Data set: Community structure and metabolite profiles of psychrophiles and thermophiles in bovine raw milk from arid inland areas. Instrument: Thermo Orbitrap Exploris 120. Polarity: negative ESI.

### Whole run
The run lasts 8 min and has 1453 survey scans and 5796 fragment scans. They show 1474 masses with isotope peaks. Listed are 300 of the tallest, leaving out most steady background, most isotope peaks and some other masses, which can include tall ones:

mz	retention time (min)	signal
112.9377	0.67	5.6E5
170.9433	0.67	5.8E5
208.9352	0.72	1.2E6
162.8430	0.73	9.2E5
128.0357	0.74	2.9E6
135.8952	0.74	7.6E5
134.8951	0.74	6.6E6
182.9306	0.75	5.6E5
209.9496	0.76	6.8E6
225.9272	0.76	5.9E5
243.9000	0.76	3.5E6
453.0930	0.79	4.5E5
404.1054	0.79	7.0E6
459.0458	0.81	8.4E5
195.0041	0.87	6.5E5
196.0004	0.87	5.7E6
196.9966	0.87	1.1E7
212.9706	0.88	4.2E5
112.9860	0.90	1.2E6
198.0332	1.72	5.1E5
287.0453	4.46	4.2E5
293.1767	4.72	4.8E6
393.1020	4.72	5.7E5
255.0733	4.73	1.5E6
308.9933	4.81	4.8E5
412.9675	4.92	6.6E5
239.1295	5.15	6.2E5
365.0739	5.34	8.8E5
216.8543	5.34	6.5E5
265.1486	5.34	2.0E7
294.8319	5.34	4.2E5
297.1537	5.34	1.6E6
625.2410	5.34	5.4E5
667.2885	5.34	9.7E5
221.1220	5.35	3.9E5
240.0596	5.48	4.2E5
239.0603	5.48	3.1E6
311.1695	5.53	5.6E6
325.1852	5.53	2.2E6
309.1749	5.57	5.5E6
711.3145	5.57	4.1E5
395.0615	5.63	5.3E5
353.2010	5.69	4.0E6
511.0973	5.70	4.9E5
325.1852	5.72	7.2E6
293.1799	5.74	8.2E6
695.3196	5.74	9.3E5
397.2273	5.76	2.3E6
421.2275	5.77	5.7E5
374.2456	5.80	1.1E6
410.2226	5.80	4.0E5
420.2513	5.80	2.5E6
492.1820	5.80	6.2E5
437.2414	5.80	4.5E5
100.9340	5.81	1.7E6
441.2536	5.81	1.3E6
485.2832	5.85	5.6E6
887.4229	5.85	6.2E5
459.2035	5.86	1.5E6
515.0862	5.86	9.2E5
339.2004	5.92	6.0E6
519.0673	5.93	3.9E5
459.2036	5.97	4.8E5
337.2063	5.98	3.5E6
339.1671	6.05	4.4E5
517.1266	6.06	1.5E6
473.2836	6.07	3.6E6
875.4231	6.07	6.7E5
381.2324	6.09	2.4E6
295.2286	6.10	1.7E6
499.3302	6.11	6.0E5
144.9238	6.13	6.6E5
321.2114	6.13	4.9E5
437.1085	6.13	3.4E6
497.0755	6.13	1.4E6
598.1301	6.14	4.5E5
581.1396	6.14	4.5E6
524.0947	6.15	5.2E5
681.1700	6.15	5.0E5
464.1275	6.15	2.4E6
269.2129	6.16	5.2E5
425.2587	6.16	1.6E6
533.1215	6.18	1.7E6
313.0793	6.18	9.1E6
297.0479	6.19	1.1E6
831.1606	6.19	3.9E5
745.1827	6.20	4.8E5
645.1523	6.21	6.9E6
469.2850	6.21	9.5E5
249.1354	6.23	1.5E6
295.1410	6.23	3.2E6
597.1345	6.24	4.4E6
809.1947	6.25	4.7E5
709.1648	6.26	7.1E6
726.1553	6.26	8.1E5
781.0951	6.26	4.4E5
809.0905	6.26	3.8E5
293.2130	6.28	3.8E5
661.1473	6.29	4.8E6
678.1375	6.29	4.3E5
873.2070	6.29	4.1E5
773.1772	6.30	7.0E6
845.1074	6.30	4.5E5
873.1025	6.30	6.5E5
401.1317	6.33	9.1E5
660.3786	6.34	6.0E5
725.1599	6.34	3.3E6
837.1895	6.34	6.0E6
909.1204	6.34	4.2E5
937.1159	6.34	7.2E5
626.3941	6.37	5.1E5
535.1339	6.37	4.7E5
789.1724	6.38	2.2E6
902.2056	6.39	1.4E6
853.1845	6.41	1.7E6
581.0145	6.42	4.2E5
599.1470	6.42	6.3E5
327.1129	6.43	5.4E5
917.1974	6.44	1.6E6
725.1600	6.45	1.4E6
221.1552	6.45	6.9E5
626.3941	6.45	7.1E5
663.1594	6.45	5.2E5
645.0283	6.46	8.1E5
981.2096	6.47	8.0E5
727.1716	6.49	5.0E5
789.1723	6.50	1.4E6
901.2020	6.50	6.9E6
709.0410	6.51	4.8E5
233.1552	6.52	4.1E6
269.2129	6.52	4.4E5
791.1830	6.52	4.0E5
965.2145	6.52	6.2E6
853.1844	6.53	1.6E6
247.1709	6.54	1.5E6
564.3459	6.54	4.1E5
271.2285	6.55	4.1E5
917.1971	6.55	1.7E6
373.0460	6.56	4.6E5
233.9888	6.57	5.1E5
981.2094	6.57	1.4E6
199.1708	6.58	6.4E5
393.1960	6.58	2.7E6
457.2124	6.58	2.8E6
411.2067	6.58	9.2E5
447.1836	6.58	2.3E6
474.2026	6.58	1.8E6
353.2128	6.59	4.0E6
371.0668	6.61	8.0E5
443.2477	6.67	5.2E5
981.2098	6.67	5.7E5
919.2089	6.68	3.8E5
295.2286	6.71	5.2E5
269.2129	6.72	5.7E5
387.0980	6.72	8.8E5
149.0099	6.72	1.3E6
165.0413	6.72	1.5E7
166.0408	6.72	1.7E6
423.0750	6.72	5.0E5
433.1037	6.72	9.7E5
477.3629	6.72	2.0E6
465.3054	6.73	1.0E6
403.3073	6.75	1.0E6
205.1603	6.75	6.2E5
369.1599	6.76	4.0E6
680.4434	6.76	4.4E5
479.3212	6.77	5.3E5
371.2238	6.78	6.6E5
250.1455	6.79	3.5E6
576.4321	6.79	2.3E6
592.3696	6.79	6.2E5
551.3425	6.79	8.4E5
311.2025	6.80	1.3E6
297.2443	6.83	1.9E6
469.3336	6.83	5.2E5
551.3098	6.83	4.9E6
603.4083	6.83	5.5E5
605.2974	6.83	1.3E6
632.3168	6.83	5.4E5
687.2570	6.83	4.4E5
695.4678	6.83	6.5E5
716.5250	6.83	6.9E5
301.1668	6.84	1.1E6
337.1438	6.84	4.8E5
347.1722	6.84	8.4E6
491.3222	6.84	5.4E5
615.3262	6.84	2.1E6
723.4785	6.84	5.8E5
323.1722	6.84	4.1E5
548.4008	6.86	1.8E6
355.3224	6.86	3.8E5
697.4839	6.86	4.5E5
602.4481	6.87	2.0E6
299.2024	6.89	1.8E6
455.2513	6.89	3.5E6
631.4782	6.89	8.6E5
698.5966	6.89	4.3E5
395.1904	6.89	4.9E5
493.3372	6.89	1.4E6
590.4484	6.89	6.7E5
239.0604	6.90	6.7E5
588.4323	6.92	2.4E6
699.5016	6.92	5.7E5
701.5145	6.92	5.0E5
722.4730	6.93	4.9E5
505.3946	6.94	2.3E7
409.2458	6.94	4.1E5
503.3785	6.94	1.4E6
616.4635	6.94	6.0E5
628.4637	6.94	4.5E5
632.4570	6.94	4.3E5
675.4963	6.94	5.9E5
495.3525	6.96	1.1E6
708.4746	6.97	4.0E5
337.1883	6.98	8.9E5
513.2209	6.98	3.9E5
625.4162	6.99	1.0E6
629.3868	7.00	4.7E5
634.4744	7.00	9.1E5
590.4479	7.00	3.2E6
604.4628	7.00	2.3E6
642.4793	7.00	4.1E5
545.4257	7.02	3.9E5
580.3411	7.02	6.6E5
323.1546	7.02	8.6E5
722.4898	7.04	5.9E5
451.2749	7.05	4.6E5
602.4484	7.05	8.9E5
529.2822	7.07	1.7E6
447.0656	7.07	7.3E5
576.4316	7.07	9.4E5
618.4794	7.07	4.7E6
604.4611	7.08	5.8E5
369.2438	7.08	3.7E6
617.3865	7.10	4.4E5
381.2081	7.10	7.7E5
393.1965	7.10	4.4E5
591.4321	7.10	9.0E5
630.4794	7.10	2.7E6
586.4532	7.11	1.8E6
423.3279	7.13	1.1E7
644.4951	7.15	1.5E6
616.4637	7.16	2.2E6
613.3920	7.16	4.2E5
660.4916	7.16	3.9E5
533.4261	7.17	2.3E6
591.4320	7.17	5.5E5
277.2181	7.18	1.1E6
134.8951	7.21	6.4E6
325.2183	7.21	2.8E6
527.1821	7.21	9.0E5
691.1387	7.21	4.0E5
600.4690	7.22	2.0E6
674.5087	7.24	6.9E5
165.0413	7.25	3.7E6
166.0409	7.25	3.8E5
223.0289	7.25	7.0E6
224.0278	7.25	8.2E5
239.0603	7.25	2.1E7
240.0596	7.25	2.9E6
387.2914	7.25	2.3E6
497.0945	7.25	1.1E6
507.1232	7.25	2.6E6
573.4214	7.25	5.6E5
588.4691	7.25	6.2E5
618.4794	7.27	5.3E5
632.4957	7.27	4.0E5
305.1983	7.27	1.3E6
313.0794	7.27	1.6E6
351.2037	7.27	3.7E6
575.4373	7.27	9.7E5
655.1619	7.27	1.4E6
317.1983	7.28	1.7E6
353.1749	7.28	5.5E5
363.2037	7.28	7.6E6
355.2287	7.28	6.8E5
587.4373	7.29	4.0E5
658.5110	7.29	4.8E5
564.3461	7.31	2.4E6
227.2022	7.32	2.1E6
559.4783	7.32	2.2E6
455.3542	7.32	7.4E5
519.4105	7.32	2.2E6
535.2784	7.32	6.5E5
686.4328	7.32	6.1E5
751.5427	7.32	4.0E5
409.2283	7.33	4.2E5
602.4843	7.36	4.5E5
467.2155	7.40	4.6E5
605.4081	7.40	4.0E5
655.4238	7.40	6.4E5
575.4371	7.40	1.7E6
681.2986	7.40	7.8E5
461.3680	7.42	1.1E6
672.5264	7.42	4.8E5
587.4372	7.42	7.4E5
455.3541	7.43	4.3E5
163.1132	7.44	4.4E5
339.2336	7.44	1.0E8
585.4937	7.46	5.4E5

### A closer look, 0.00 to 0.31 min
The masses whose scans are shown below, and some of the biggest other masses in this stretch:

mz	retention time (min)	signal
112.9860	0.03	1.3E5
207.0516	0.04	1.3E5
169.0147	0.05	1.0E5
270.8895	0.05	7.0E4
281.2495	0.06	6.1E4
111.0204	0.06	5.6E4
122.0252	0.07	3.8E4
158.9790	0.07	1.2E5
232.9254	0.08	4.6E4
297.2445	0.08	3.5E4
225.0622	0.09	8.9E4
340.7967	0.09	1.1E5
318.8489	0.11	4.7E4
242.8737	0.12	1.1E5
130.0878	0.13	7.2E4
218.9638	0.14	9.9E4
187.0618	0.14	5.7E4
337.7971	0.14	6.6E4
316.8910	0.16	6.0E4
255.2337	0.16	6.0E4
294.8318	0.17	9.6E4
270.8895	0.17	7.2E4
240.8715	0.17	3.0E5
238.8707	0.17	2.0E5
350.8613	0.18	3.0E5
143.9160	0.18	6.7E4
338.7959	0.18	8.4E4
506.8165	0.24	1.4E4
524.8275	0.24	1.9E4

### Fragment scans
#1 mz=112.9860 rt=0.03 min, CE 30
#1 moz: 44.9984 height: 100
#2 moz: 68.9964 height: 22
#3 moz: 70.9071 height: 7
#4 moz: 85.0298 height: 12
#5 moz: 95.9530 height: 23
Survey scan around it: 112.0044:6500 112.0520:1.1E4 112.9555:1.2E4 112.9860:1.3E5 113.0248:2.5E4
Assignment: Neutral losses: CO2 to 68.9964. Composition C2F3O2-; not identified further. Much of the strong signal is not assigned to this ion.

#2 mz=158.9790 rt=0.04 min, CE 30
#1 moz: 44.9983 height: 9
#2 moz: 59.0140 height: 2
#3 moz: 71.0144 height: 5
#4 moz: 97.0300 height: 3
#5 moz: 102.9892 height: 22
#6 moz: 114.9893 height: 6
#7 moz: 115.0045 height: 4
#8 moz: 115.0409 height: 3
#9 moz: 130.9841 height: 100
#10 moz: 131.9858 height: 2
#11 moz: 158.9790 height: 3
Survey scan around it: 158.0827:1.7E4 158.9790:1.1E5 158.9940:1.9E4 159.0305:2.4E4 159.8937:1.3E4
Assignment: Reads as magnesium adduct ion (MgC3H3O6-).

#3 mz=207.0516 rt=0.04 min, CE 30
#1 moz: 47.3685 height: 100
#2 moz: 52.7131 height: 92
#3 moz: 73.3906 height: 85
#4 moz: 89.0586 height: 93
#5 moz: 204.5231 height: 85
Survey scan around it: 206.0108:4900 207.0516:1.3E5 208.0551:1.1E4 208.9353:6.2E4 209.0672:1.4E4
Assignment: Composition C7H11O7-; not identified further. This scan alone may not settle the call. Much of the strong signal is not assigned to this ion.

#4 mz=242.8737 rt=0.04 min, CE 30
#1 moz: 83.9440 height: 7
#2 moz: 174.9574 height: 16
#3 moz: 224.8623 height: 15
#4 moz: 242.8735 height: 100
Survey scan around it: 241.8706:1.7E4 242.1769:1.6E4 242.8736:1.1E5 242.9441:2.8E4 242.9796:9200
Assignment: Reads as inorganic or metal-containing ion. This scan alone may not settle the call.

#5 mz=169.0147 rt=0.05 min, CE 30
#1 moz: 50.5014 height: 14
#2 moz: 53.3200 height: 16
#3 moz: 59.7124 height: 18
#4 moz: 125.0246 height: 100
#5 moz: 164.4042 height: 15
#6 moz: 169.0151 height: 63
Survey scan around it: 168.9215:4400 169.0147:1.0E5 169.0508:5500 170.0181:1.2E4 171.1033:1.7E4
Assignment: Neutral losses: CO2 to 125.0246. Composition C7H5O5-; not identified further. This scan alone may not settle the call.

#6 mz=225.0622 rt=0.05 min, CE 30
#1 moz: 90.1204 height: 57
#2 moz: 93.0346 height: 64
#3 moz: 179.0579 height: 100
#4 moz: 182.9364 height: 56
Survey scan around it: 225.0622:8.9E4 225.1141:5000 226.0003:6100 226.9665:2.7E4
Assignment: Ion formula probably C7H13O8-.

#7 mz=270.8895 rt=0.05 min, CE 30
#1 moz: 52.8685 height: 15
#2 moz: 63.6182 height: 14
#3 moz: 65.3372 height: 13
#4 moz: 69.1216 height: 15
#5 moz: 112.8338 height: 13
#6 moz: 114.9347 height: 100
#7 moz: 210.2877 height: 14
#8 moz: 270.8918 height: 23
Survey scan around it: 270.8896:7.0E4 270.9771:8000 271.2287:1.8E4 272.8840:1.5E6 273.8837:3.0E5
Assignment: Reads as inorganic or metal-containing ion. This scan alone may not settle the call.

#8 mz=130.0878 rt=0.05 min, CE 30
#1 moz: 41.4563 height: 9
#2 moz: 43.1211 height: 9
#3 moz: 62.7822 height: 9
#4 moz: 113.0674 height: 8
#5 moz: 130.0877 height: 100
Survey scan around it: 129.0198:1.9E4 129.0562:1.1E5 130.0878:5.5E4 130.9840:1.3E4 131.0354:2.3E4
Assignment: Composition C6H12NO2-; not identified further. This scan alone may not settle the call.

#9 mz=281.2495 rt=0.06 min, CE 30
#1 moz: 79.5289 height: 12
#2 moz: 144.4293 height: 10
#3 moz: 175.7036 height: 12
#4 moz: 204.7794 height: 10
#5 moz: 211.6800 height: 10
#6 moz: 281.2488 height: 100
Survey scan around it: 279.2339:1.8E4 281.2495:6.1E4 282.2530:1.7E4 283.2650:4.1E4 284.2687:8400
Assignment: Composition C18H33O2-; not identified further. This scan alone may not settle the call.

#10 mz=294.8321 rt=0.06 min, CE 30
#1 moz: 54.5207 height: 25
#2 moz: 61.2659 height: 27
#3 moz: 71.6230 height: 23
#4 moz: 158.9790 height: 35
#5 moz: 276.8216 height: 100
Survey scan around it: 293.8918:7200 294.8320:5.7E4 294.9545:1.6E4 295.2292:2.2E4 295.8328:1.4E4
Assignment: Reads as inorganic or metal-containing ion. This scan alone may not settle the call.

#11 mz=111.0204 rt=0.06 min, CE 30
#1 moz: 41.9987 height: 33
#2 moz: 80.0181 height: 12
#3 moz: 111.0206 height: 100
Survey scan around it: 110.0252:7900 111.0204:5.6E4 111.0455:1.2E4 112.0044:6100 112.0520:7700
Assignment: Likely formula C4H4N2O2 ([M-H]-, ion C4H3N2O2-). This scan alone may not settle the call.
Candidates for C4H4N2O2 [M-H]-, with the chance of each: Uracil, O=c1cc[nH]c(=O)[nH]1 (0.39) | 4-methylidenepyrazolidine-3,5-dione, C=C1C(=O)NNC1=O (0.04) | not listed (0.57)

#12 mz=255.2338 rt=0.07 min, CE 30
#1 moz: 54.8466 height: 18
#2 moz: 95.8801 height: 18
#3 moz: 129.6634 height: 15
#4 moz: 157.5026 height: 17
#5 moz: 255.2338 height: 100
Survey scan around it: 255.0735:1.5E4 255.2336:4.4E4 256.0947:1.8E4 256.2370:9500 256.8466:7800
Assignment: Ion formula probably C16H31O2-. This scan alone may not settle the call.

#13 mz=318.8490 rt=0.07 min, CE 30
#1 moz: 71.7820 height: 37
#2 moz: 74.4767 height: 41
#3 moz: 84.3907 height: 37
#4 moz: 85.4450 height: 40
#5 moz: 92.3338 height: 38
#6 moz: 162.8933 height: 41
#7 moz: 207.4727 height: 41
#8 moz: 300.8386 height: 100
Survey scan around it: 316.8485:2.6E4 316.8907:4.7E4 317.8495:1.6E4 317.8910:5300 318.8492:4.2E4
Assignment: Reads as inorganic or metal-containing ion. This scan alone may not settle the call.

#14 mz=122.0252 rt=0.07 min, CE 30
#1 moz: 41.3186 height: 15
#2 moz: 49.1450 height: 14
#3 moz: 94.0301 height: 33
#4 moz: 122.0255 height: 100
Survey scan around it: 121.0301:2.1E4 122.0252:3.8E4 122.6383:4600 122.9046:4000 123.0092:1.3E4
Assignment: Neutral losses: CO to 94.0301. Likely formula C6H5NO2 ([M-H]-, ion C6H4NO2-). This scan alone may not settle the call.
Candidates for C6H5NO2 [M-H]-, with the chance of each: 5-iminocyclohex-3-ene-1,2-dione, N=C1C=CC(=O)C(=O)C1 (0.14) | 5-hydroxypyridine-2-carbaldehyde, O=Cc1ccc(O)cn1 (0.04) | not listed (0.82)

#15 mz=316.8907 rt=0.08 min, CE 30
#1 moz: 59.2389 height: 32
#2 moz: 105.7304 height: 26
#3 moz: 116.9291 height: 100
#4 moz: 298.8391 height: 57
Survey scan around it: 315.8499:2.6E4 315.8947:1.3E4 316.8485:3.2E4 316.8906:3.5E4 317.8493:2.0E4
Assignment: Reads as inorganic or metal-containing ion. This scan alone may not settle the call.

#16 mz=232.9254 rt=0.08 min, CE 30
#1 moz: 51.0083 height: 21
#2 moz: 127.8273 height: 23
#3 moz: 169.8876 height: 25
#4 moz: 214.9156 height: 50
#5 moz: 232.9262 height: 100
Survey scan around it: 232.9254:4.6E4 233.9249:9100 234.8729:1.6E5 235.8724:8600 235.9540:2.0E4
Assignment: Reads as inorganic or metal-containing ion.

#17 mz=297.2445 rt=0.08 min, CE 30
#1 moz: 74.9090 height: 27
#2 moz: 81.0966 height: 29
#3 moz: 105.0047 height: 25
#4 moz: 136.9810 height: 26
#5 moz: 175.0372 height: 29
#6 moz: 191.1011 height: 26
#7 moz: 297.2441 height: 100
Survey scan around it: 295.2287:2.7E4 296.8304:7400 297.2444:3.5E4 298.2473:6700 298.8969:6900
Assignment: Ion formula probably C18H33O3-. Much of the strong signal is not assigned to this ion.

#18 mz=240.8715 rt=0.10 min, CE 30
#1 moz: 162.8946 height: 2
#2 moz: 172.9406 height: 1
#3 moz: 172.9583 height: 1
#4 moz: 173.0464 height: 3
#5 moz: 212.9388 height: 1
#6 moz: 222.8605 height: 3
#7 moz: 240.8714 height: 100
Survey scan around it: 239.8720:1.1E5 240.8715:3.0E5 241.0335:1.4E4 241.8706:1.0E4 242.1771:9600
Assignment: Reads as inorganic or metal-containing ion.

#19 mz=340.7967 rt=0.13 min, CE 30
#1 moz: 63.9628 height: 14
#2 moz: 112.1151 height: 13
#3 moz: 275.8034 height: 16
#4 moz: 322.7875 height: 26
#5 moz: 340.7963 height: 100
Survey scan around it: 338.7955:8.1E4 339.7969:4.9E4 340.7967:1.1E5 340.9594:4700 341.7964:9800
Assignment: Reads as inorganic or metal-containing ion.

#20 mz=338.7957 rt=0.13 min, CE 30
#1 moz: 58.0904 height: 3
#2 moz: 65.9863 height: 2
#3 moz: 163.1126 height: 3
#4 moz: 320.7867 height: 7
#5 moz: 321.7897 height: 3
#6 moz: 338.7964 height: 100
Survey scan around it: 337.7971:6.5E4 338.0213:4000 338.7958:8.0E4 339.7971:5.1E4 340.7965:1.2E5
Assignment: Reads as inorganic or metal-containing ion.

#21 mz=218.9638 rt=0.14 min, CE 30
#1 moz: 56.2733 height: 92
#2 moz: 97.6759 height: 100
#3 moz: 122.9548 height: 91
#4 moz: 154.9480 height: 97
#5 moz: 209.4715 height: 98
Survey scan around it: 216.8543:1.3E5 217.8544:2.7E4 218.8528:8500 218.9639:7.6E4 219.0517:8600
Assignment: Reads as inorganic or metal-containing ion. This scan alone may not settle the call.

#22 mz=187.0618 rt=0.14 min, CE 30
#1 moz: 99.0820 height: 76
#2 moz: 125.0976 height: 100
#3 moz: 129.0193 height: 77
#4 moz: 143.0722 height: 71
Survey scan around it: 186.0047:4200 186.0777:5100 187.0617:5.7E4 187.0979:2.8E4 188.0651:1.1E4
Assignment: Neutral losses: CO2 to 143.0722. Likely formula C8H12O5 ([M-H]-, ion C8H11O5-).
Candidates for C8H12O5 [M-H]-, with the chance of each: 2-Oxosuberate, O=C(O)CCCCCC(=O)C(=O)O (0.20) | 2-oxo-4-propylpentanedioic acid, CCCC(CC(=O)C(=O)O)C(=O)O (0.06) | not listed (0.74)

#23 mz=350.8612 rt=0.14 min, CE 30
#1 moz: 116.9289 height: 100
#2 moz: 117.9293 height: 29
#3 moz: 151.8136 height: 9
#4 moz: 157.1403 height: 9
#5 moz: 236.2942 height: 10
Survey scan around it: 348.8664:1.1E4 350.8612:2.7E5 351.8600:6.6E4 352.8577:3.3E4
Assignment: Reads as inorganic or metal-containing ion.

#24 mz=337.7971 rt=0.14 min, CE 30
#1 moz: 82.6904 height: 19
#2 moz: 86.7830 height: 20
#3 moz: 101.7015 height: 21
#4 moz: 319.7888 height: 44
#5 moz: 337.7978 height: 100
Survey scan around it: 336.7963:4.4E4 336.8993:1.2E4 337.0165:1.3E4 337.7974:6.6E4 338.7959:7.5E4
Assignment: Reads as inorganic or metal-containing ion. This scan alone may not settle the call.

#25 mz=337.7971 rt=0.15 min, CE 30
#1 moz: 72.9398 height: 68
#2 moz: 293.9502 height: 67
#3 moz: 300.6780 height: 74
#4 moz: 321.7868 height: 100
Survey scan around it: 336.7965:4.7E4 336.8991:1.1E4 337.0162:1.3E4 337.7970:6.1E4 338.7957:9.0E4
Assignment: Reads as inorganic or metal-containing ion.

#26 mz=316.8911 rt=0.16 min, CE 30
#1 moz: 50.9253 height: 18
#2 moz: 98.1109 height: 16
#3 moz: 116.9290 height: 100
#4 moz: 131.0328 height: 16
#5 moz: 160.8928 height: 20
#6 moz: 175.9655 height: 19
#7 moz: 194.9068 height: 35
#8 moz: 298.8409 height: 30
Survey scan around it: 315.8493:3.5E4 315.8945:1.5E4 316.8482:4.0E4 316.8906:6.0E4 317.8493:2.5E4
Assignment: Reads as inorganic or metal-containing ion.

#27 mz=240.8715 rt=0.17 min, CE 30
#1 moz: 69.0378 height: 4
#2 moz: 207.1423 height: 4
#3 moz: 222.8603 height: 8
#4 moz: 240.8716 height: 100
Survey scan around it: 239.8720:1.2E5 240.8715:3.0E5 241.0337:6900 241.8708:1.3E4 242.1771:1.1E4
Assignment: Reads as inorganic or metal-containing ion. This scan alone may not settle the call.

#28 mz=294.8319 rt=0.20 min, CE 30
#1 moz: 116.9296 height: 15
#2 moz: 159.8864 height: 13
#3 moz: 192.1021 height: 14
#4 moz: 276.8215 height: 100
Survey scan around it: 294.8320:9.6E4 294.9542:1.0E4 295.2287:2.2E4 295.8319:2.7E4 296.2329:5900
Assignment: Reads as inorganic or metal-containing ion. This scan alone may not settle the call.

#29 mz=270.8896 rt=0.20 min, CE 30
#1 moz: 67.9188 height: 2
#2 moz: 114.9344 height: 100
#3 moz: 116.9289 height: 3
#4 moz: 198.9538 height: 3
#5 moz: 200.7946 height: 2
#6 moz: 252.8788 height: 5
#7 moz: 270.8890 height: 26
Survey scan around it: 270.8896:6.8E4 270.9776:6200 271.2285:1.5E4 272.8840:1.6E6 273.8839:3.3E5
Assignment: Reads as inorganic or metal-containing ion. This scan alone may not settle the call.

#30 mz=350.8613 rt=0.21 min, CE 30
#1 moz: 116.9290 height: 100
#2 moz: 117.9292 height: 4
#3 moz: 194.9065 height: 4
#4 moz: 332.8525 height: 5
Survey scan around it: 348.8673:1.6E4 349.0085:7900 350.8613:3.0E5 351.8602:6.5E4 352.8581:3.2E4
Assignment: Reads as inorganic or metal-containing ion.

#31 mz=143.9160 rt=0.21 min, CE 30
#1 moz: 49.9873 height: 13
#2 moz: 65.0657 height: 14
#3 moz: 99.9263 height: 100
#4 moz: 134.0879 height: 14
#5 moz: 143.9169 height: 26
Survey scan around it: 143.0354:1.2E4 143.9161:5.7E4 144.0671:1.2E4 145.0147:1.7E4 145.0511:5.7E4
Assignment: Reads as inorganic or metal-containing ion.

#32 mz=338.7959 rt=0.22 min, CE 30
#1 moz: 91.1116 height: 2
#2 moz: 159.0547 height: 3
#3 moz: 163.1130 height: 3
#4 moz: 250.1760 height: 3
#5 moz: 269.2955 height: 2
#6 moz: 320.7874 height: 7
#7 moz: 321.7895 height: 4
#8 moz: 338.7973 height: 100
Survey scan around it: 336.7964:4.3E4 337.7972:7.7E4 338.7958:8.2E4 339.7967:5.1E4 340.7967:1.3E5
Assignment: Reads as inorganic or metal-containing ion. This scan alone may not settle the call.

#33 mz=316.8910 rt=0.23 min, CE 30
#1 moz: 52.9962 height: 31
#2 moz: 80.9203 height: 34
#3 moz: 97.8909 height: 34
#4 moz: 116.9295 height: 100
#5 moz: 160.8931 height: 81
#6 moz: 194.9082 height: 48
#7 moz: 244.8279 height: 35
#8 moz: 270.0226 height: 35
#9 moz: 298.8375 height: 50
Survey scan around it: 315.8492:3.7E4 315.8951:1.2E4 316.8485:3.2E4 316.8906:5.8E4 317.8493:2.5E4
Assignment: Reads as inorganic or metal-containing ion.

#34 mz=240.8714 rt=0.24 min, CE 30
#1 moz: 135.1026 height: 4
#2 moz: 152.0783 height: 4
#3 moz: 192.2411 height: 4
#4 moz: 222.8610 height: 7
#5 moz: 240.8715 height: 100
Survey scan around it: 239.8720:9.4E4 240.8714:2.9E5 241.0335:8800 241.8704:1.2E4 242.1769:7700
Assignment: Reads as inorganic or metal-containing ion. This scan alone may not settle the call.

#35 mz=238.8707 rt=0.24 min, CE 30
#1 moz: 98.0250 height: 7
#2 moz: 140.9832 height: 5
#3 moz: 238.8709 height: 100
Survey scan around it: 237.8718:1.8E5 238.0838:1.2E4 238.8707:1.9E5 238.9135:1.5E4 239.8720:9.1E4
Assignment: Reads as inorganic or metal-containing ion. This scan alone may not settle the call.

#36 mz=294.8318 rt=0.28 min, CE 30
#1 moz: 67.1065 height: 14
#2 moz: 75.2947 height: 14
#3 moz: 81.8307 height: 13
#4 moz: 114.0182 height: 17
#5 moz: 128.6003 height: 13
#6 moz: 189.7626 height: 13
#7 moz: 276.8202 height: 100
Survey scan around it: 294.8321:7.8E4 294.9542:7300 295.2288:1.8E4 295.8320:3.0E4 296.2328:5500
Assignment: Reads as inorganic or metal-containing ion. This scan alone may not settle the call.

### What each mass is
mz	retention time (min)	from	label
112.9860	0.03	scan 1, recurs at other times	probably C2F3O2- (the spectrum may be mixed) (perhaps background, or a peak's tail)
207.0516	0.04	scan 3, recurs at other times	probably C7H11O7- (the spectrum may be mixed) (perhaps background, or a peak's tail)
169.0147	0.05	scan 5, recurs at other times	probably C7H5O5- (perhaps background, or a peak's tail)
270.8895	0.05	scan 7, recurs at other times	probably an inorganic or metal-containing ion (perhaps background, or a peak's tail)
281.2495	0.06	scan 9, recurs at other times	probably C18H33O2- (perhaps background, or a peak's tail)
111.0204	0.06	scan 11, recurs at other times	probably C4H4N2O2 [M-H]- (perhaps background, or a peak's tail)
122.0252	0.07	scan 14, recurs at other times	probably C6H5NO2 [M-H]- (perhaps background, or a peak's tail)
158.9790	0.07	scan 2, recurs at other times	probably a magnesium adduct ion (perhaps background, or a peak's tail)
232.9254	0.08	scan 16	probably an inorganic or metal-containing ion
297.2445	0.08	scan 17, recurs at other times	tentatively C18H33O3- (the spectrum may be mixed) (perhaps background, or a peak's tail)
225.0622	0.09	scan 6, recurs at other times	tentatively C7H13O8- (perhaps background, or a peak's tail)
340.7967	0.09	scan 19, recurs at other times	probably an inorganic or metal-containing ion (perhaps background, or a peak's tail)
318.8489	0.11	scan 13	probably an inorganic or metal-containing ion
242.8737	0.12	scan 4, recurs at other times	probably an inorganic or metal-containing ion (perhaps background, or a peak's tail)
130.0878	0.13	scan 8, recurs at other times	probably C6H12NO2- (perhaps background, or a peak's tail)
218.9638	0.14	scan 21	probably an inorganic or metal-containing ion
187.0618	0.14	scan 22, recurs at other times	probably C8H12O5 [M-H]- (perhaps background, or a peak's tail)
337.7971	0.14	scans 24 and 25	probably an inorganic or metal-containing ion
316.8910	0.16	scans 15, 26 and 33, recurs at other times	probably an inorganic or metal-containing ion (perhaps background, or a peak's tail)
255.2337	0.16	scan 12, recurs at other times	tentatively C16H31O2- (perhaps background, or a peak's tail)
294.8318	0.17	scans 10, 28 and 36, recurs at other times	probably an inorganic or metal-containing ion (perhaps background, or a peak's tail)
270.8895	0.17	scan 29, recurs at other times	probably an inorganic or metal-containing ion (perhaps background, or a peak's tail)
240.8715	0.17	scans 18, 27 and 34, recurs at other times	probably an inorganic or metal-containing ion (perhaps background, or a peak's tail)
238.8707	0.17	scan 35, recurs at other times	probably an inorganic or metal-containing ion (perhaps background, or a peak's tail)
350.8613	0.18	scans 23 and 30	probably an inorganic or metal-containing ion
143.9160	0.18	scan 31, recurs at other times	probably an inorganic or metal-containing ion (perhaps background, or a peak's tail)
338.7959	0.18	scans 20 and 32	probably an inorganic or metal-containing ion
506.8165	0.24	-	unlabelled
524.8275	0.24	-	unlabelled